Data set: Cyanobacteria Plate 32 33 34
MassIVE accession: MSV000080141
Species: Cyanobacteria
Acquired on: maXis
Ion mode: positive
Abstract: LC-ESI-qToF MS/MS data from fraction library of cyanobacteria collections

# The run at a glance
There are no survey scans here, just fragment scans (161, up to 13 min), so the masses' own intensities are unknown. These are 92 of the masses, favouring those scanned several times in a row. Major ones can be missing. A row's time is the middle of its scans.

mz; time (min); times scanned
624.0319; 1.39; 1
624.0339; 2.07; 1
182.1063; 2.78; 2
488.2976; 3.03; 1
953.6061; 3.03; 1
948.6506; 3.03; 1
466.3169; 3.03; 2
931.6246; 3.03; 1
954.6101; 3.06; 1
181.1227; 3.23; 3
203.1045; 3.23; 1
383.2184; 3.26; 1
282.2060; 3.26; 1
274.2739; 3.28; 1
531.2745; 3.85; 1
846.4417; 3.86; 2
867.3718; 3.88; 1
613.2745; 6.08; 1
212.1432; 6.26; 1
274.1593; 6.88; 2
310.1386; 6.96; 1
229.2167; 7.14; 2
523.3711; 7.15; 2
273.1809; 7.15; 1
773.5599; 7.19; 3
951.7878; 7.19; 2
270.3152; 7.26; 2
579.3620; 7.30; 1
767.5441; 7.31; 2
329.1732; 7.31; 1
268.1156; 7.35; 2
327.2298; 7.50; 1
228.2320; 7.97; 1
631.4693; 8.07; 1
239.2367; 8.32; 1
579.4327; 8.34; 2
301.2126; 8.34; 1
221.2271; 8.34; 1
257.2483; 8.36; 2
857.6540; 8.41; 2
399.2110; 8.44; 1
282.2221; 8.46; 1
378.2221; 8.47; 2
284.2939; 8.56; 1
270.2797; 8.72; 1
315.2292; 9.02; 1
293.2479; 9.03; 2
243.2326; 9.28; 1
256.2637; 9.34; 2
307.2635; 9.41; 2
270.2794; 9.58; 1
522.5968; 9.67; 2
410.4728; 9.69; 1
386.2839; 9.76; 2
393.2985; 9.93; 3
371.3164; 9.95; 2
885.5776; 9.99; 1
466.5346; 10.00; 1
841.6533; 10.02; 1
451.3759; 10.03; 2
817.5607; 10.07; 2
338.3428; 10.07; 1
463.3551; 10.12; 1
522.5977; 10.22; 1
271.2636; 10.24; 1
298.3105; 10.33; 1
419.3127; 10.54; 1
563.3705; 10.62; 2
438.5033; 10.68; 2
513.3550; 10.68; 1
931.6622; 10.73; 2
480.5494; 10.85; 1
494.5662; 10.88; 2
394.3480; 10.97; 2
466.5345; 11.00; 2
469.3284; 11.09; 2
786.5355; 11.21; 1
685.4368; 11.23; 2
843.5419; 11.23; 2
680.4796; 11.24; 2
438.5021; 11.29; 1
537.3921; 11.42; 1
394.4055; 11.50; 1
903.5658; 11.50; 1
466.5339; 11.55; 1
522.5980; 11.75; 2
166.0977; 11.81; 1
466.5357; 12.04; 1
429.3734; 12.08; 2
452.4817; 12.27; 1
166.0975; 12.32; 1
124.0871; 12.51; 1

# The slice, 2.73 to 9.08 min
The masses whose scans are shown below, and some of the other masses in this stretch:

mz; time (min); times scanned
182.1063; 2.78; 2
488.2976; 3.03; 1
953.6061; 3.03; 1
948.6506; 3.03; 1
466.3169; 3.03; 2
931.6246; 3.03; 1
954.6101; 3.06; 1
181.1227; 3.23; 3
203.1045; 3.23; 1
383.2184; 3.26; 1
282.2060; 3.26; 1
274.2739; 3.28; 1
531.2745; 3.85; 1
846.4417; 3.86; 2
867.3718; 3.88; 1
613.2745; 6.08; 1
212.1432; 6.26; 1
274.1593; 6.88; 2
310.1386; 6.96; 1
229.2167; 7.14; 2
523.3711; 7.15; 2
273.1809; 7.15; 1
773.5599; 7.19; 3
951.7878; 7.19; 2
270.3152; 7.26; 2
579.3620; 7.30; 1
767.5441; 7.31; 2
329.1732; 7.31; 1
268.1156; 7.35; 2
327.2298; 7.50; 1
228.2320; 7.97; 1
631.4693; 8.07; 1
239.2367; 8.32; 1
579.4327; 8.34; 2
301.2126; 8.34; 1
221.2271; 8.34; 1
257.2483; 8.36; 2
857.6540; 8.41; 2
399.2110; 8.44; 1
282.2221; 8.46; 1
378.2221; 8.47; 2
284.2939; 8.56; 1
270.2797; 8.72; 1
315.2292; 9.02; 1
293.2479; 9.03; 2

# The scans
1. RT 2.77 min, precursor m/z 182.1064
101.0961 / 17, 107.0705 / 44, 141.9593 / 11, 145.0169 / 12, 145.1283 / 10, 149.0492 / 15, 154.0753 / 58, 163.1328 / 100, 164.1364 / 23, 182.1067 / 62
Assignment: Precursor loses C2H4 to 154.0753. Formula: undetermined. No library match.

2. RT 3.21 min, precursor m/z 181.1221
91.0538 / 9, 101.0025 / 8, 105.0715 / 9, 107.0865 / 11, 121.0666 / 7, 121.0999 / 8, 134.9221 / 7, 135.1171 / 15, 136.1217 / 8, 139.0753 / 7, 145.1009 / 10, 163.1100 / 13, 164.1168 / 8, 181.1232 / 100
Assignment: Composition C11H17O2+; not identified further. This scan alone may not settle the call.

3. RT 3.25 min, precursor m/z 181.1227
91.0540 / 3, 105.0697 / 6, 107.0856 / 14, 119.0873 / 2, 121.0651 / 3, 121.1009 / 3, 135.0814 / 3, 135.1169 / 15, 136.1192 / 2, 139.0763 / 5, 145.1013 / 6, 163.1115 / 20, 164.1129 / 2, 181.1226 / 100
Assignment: [M+H]+ of C11H16O2, probably Dihydroactinidiolide, CC1(C)CCCC2(C)OC(=O)C=C12. Confidence 0.80.
Peak assignments:
- 181.1226 = precursor
- 163.1115 = C11H15O+ (H2O lost)
- 145.1013 = C11H13+ (2 H2O lost)
- 139.0763 = C8H11O2+ (C3H6 lost)
- 135.1169 = C10H15+ (CH2O2 lost)
- 135.0814 = C9H11O+ (C2H6O lost)
- 121.1009 = C9H13+ (C2H4O2 lost)
- 121.0651 = C8H9O+ (C3H8O lost)
- 107.0856 = C8H11+ (C3H6O2 lost)
- 105.0697 = C8H9+ (C3H8O2 lost)
- 91.0540 = C7H7+ (C4H10O2 lost)
Structure candidates for C11H16O2 [M+H]+, most likely first:
- Dihydroactinidiolide, CC1(C)CCCC2(C)OC(=O)C=C12 (80%)
- none of these (20%)

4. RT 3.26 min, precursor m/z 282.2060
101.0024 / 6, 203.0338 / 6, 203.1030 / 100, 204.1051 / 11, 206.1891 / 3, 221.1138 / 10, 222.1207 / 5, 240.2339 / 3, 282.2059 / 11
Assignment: Composition C16H28NO3+; not identified further. This scan alone may not settle the call. Some main peaks are unassigned, so the spectrum may be mixed.

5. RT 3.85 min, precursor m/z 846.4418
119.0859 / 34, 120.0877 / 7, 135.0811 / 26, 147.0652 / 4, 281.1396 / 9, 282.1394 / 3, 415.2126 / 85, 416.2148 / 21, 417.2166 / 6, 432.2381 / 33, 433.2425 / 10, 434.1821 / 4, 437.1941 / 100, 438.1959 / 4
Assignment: Ion formula probably C48H64NO12+. Another ion of the same compound would help confirm this. Confidence 0.72.
Peak assignments:
- 437.1941 = C26H29O6+
- 432.2381 = C24H34NO6+
- 415.2126 = C24H31O6+
- 281.1396 = C15H21O5+
- 135.0811 = C9H11O+
- 119.0859 = C9H11+

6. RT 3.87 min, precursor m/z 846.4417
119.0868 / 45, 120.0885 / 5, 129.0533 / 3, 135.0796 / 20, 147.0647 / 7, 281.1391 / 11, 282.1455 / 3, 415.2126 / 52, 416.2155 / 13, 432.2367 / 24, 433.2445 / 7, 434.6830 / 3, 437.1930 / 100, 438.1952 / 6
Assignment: Ion formula probably C48H64NO12+. Another ion of the same compound would help confirm this. Confidence 0.68.
Peak assignments:
- 437.1930 = C26H29O6+
- 433.2445 = C21H37O9+
- 432.2367 = C24H34NO6+
- 415.2126 = C24H31O6+
- 281.1391 = C15H21O5+
- 147.0647 = C6H11O4+
- 135.0796 = C9H11O+

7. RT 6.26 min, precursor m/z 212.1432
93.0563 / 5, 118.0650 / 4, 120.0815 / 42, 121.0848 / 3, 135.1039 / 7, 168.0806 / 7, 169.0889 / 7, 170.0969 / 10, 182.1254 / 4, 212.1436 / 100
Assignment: Tentatively N-phenyl-4-propan-2-ylaniline, CC(C)c1ccc(Nc2ccccc2)cc1 (C15H17N, [M+H]+). Confidence 0.66. Class: Benzene and substituted derivatives.
Peak assignments:
- 212.1436 = precursor
- 170.0969 = C12H12N+ (C3H6 lost)
- 169.0889 = C12H11N+•
- 168.0806 = C12H10N+ (C3H8 lost)
- 135.1039 = C9H13N+•
- 120.0815 = C8H10N+ (C7H8 lost)
- 118.0650 = C8H8N+ (C7H10 lost)
- 93.0563 = C6H7N+•
Structure candidates for C15H17N [M+H]+, most likely first:
- N-phenyl-4-propan-2-ylaniline, CC(C)c1ccc(Nc2ccccc2)cc1 (66%)
- none of these (34%)

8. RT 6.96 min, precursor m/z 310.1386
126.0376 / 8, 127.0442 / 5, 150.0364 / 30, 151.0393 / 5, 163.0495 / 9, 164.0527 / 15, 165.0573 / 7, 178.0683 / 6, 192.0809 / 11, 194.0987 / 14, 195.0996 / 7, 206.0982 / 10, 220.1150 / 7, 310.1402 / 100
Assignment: Formula candidates: C18H20N3S+ 0.25. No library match.

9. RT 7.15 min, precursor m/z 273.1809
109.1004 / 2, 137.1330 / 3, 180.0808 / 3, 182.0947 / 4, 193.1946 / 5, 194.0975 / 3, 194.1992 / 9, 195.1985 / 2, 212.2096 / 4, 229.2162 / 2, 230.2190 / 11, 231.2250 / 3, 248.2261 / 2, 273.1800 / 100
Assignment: Low-mass fragments fit 137.1330 C10H17+, 109.1004 C8H13+. Formula: undetermined. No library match.

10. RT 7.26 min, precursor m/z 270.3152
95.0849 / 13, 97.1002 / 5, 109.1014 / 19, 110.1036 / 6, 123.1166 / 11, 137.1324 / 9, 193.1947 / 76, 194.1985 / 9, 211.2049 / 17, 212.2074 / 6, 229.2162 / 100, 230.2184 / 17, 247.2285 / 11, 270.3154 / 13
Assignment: Ion formula probably C18H40N+. Some main peaks are unassigned, so the spectrum may be mixed.

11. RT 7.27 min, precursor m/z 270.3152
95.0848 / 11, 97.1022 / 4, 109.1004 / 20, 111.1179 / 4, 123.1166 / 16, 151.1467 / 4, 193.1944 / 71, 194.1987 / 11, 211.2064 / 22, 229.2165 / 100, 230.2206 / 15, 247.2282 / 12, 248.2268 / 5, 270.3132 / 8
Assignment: Ion formula probably C18H40N+. Some main peaks are unassigned, so the spectrum may be mixed.

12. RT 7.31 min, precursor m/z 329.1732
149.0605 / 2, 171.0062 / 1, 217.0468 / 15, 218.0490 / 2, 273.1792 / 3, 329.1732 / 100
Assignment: C18H26NaO4+; most likely C18H26O4 as [M+Na]+. No structure assigned. Confidence 0.94. Class: Benzene and substituted derivatives.
Peak assignments:
- 329.1732 = precursor
- 217.0468 = C10H10NaO4+
- 149.0605 = C9H9O2+
Structure candidates for C18H26O4 [M+Na]+, most likely first:
- 1-O-ethyl 2-O-(2-ethylhexyl) benzene-1,2-dicarboxylate, CCCCC(CC)COC(=O)c1ccccc1C(=O)OCC (18%)
- 1-O-ethyl 2-O-octan-2-yl benzene-1,2-dicarboxylate, CCCCCCC(C)OC(=O)c1ccccc1C(=O)OCC (9%)
- none of these (73%)

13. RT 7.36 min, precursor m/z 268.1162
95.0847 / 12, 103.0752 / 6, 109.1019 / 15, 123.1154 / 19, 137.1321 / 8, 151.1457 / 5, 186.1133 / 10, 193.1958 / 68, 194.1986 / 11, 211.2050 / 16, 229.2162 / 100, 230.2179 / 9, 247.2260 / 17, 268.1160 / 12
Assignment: Low-mass fragments fit 137.1321 C10H17+, 109.1019 C8H13+. Formula: undetermined. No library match.

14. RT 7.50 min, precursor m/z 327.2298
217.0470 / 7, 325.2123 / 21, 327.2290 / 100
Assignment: Ion formula probably C20H32NaO2+. This scan alone may not settle the call.

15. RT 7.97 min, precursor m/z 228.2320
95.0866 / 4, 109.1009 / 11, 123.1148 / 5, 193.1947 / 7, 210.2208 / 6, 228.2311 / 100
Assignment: C14H30NO+; most likely C14H29NO as [M+H]+. No structure assigned. Confidence 0.89.
Peak assignments:
- 228.2311 = precursor
- 210.2208 = C14H28N+ (H2O lost)
- 193.1947 = C14H25+ (H2O + NH3 lost)
- 109.1009 = C8H13+

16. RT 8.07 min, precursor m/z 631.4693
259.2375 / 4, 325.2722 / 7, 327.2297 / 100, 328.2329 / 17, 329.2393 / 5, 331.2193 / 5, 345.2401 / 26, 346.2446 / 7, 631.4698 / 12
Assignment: Ion formula probably C40H64NaO4+. Confidence 0.72.

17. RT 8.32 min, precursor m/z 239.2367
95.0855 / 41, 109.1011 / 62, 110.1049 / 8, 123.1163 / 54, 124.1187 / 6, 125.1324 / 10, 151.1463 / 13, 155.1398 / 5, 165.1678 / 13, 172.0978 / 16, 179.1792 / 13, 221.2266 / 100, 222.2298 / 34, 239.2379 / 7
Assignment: Composition C16H31O+; not identified further. Confidence 0.92.
Peak assignments:
- 239.2379 = precursor
- 221.2266 = C16H29+ (H2O lost)
- 179.1792 = C13H23+ (C3H8O lost)
- 125.1324 = C9H17+
- 123.1163 = C9H15+
- 109.1011 = C8H13+
- 95.0855 = C7H11+

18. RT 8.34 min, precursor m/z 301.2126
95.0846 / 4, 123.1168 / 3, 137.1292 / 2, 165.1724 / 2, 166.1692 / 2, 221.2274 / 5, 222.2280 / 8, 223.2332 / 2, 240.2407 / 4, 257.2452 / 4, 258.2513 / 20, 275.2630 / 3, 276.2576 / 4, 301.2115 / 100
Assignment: Low-mass fragments fit 123.1168 C9H15+. Formula: undetermined. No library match.

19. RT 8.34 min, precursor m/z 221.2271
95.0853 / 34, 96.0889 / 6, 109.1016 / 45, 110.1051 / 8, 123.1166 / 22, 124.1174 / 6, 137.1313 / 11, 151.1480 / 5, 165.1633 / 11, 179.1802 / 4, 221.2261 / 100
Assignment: Composition C16H29+; not identified further. Confidence 0.92.
Peak assignments:
- 221.2261 = precursor
- 179.1802 = C13H23+ (C3H6 lost)
- 165.1633 = C12H21+ (C4H8 lost)
- 151.1480 = C11H19+ (C5H10 lost)
- 137.1313 = C10H17+ (C6H12 lost)
- 123.1166 = C9H15+ (C7H14 lost)
- 109.1016 = C8H13+
- 95.0853 = C7H11+

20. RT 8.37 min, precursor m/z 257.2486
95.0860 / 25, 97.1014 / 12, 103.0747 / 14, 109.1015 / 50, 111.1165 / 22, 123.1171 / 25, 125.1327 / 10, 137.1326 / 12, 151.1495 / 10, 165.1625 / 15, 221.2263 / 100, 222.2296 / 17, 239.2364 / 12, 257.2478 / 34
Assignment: Composition C16H33O2+; not identified further. Confidence 1.00.
Peak assignments:
- 257.2478 = precursor
- 239.2364 = C16H31O+ (H2O lost)
- 221.2263 = C16H29+ (2 H2O lost)
- 137.1326 = C10H17+
- 125.1327 = C9H17+
- 123.1171 = C9H15+
- 111.1165 = C8H15+
- 109.1015 = C8H13+
- 103.0747 = C5H11O2+
- 97.1014 = C7H13+
- 95.0860 = C7H11+

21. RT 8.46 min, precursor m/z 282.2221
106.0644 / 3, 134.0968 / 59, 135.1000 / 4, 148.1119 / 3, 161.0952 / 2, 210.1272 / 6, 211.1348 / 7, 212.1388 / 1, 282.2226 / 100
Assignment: Tentatively N-phenyl-4-(2,4,4-trimethylpentan-2-yl)aniline, CC(C)(C)CC(C)(C)c1ccc(Nc2ccccc2)cc1 (C20H27N, [M+H]+). Confidence 0.57.
Peak assignments:
- 282.2226 = precursor
- 211.1348 = C15H17N+•
- 210.1272 = C15H16N+ (C5H12 lost)
- 148.1119 = C10H14N+
- 134.0968 = C9H12N+
- 106.0644 = C7H8N+
Structure candidates for C20H27N [M+H]+, most likely first:
- N-phenyl-4-(2,4,4-trimethylpentan-2-yl)aniline, CC(C)(C)CC(C)(C)c1ccc(Nc2ccccc2)cc1 (57%)
- DBDPA, CC(C)(C)c1ccc(Nc2ccc(C(C)(C)C)cc2)cc1 (10%)
- 4-(2-methylheptan-2-yl)-N-phenylaniline, CCCCCC(C)(C)c1ccc(Nc2ccccc2)cc1 (6%)
- none of these (27%)

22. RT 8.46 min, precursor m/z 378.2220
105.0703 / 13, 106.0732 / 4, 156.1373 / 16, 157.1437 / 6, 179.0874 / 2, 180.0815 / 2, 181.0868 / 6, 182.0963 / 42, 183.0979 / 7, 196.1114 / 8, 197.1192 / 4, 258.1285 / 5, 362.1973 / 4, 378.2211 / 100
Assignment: Tentatively 4-(1-phenylethyl)-N-[4-(1-phenylethyl)phenyl]aniline, CC(c1ccccc1)c1ccc(Nc2ccc(C(C)c3ccccc3)cc2)cc1 (C28H27N, [M+H]+). Confidence 0.67. Class: Benzene and substituted derivatives.
Peak assignments:
- 378.2211 = precursor
- 258.1285 = C19H16N+
- 196.1114 = C14H14N+
- 182.0963 = C13H12N+
- 180.0815 = C13H10N+
- 105.0703 = C8H9+
Structure candidates for C28H27N [M+H]+, most likely first:
- 4-(1-phenylethyl)-N-[4-(1-phenylethyl)phenyl]aniline, CC(c1ccccc1)c1ccc(Nc2ccc(C(C)c3ccccc3)cc2)cc1 (67%)
- none of these (33%)

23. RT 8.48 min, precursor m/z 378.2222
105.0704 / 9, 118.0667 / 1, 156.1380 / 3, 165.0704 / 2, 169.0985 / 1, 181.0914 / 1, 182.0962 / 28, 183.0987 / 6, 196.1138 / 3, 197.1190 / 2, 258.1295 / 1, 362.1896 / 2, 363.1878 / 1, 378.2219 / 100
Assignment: Tentatively 4-(1-phenylethyl)-N-[4-(1-phenylethyl)phenyl]aniline, CC(c1ccccc1)c1ccc(Nc2ccc(C(C)c3ccccc3)cc2)cc1 (C28H27N, [M+H]+). Confidence 0.67.
Peak assignments:
- 378.2219 = precursor
- 362.1896 = C27H24N+ (CH4 lost)
- 182.0962 = C13H12N+
- 165.0704 = C13H9+
- 105.0704 = C8H9+
Structure candidates for C28H27N [M+H]+, most likely first:
- 4-(1-phenylethyl)-N-[4-(1-phenylethyl)phenyl]aniline, CC(c1ccccc1)c1ccc(Nc2ccc(C(C)c3ccccc3)cc2)cc1 (67%)
- none of these (33%)

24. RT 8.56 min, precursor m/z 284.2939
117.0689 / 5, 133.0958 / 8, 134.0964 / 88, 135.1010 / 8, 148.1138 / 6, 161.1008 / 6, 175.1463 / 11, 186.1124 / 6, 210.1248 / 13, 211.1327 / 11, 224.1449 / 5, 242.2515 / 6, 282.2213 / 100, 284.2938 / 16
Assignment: Ion formula probably C18H38NO+.

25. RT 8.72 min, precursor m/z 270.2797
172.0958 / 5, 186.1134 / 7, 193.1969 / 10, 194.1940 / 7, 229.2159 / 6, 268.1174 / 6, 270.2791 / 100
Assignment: Ion formula probably C17H36NO+.

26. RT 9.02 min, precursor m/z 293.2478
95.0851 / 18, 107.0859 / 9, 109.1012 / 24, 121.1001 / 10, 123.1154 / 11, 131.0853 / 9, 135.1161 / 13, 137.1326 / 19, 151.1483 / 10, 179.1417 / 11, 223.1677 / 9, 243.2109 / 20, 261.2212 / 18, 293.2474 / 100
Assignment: Tentatively the lipid FA 18:3 methyl ester (C19H32O2, [M+H]+). Confidence 0.55.
Peak assignments:
- 293.2474 = precursor
- 261.2212 = C18H29O+ (CH4O lost)
- 243.2109 = C18H27+
- 223.1677 = C14H23O2+ (C5H10 lost)
- 179.1417 = C12H19O+
- 151.1483 = C11H19+
- 137.1326 = C10H17+
- 135.1161 = C10H15+
- 131.0853 = C10H11+
- 121.1001 = C9H13+
- 109.1012 = C8H13+
- 107.0859 = C8H11+
- 95.0851 = C7H11+

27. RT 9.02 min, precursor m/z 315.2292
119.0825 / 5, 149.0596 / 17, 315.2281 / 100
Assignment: Comes out with scan 26, and the two masses fit one molecule, C19H32O2, as [M+H]+ there and [M+Na]+ here. That would make the ion C19H32NaO2+.

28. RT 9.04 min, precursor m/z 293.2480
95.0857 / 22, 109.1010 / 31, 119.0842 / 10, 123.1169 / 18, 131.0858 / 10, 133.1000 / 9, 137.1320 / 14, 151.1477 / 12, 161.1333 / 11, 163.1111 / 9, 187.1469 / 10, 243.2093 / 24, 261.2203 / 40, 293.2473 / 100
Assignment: Tentatively the lipid FA 18:3 methyl ester (C19H32O2, [M+H]+). Confidence 0.56.
Peak assignments:
- 293.2473 = precursor
- 261.2203 = C18H29O+ (CH4O lost)
- 243.2093 = C18H27+
- 163.1111 = C11H15O+
- 161.1333 = C12H17+
- 151.1477 = C11H19+
- 137.1320 = C10H17+
- 133.1000 = C10H13+
- 131.0858 = C10H11+
- 123.1169 = C9H15+
- 109.1010 = C8H13+
- 95.0857 = C7H11+

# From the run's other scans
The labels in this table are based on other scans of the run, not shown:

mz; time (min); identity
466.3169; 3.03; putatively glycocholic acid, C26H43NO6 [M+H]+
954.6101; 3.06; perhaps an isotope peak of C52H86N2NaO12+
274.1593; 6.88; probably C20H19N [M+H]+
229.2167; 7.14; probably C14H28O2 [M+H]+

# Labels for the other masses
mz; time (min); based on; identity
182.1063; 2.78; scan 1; not assigned
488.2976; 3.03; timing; probably [M+Na]+ of the molecule that gives 466.3169 (putatively glycocholic acid)
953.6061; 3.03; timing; probably [2M+Na]+ of the molecule that gives 466.3169 (putatively glycocholic acid)
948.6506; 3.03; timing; probably [2M+NH4]+ of the molecule that gives 466.3169 (putatively glycocholic acid)
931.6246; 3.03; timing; probably [2M+H]+ of the molecule that gives 466.3169 (putatively glycocholic acid)
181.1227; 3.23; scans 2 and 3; likely Dihydroactinidiolide, C11H16O2 [M+H]+
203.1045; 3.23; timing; probably [M+Na]+ of the molecule that gives 181.1227 (likely Dihydroactinidiolide)
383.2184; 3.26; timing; probably [2M+Na]+ of the molecule that gives 181.1227 (likely Dihydroactinidiolide)
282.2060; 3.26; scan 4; probably C16H28NO3+ (the spectrum may be mixed)
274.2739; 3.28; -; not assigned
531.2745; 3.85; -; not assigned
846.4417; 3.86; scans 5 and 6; tentatively C48H64NO12+
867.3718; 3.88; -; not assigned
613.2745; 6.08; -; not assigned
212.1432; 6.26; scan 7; tentatively N-phenyl-4-propan-2-ylaniline, C15H17N [M+H]+, usually a lab contaminant
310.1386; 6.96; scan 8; not assigned
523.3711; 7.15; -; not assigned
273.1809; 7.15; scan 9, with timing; probably [M+2Na-H]+ of the molecule that gives 229.2167 (C14H28O2)
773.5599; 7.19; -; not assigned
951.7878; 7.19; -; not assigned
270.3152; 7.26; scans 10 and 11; tentatively C18H40N+ (the spectrum may be mixed)
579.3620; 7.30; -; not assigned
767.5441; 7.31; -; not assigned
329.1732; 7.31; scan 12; probably C18H26O4 [M+Na]+
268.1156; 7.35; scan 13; not assigned
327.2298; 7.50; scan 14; tentatively C20H32NaO2+
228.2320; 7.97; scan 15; probably C14H29NO [M+H]+
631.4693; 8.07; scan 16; tentatively C40H64NaO4+
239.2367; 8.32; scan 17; C16H31O+
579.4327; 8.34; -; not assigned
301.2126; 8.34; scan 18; not assigned
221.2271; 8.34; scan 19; C16H29+
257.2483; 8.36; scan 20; C16H33O2+
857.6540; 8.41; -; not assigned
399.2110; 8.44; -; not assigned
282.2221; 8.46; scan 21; tentatively N-phenyl-4-(2,4,4-trimethylpentan-2-yl)aniline, C20H27N [M+H]+, usually a lab contaminant
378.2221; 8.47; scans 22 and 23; tentatively 4-(1-phenylethyl)-N-[4-(1-phenylethyl)phenyl]aniline, C28H27N [M+H]+, usually a lab contaminant
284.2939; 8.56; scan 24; tentatively C18H38NO+
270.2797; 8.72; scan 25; tentatively C17H36NO+
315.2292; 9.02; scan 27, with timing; probably [M+Na]+ of the molecule that gives 293.2479 (tentatively FA 18:3 methyl ester)
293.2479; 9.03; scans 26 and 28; tentatively FA 18:3 methyl ester, C19H32O2 [M+H]+

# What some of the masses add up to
- At 3.03 min, 5 masses probably come from one molecule, putatively glycocholic acid (C26H43NO6): 466.3169 [M+H]+, 488.2976 [M+Na]+, 931.6246 [2M+H]+, 953.6061 [2M+Na]+ and 948.6506 [2M+NH4]+.
- At 3.23 min, 3 masses probably come from one molecule, likely Dihydroactinidiolide (C11H16O2): 181.1227 [M+H]+, 203.1045 [M+Na]+ and 383.2184 [2M+Na]+.
- At 7.14 min, 2 masses probably come from one molecule, C14H28O2: 229.2167 [M+H]+ and 273.1809 [M+2Na-H]+.
- At 9.03 min, 2 masses probably come from one molecule, tentatively FA 18:3 methyl ester (C19H32O2): 293.2479 [M+H]+ and 315.2292 [M+Na]+.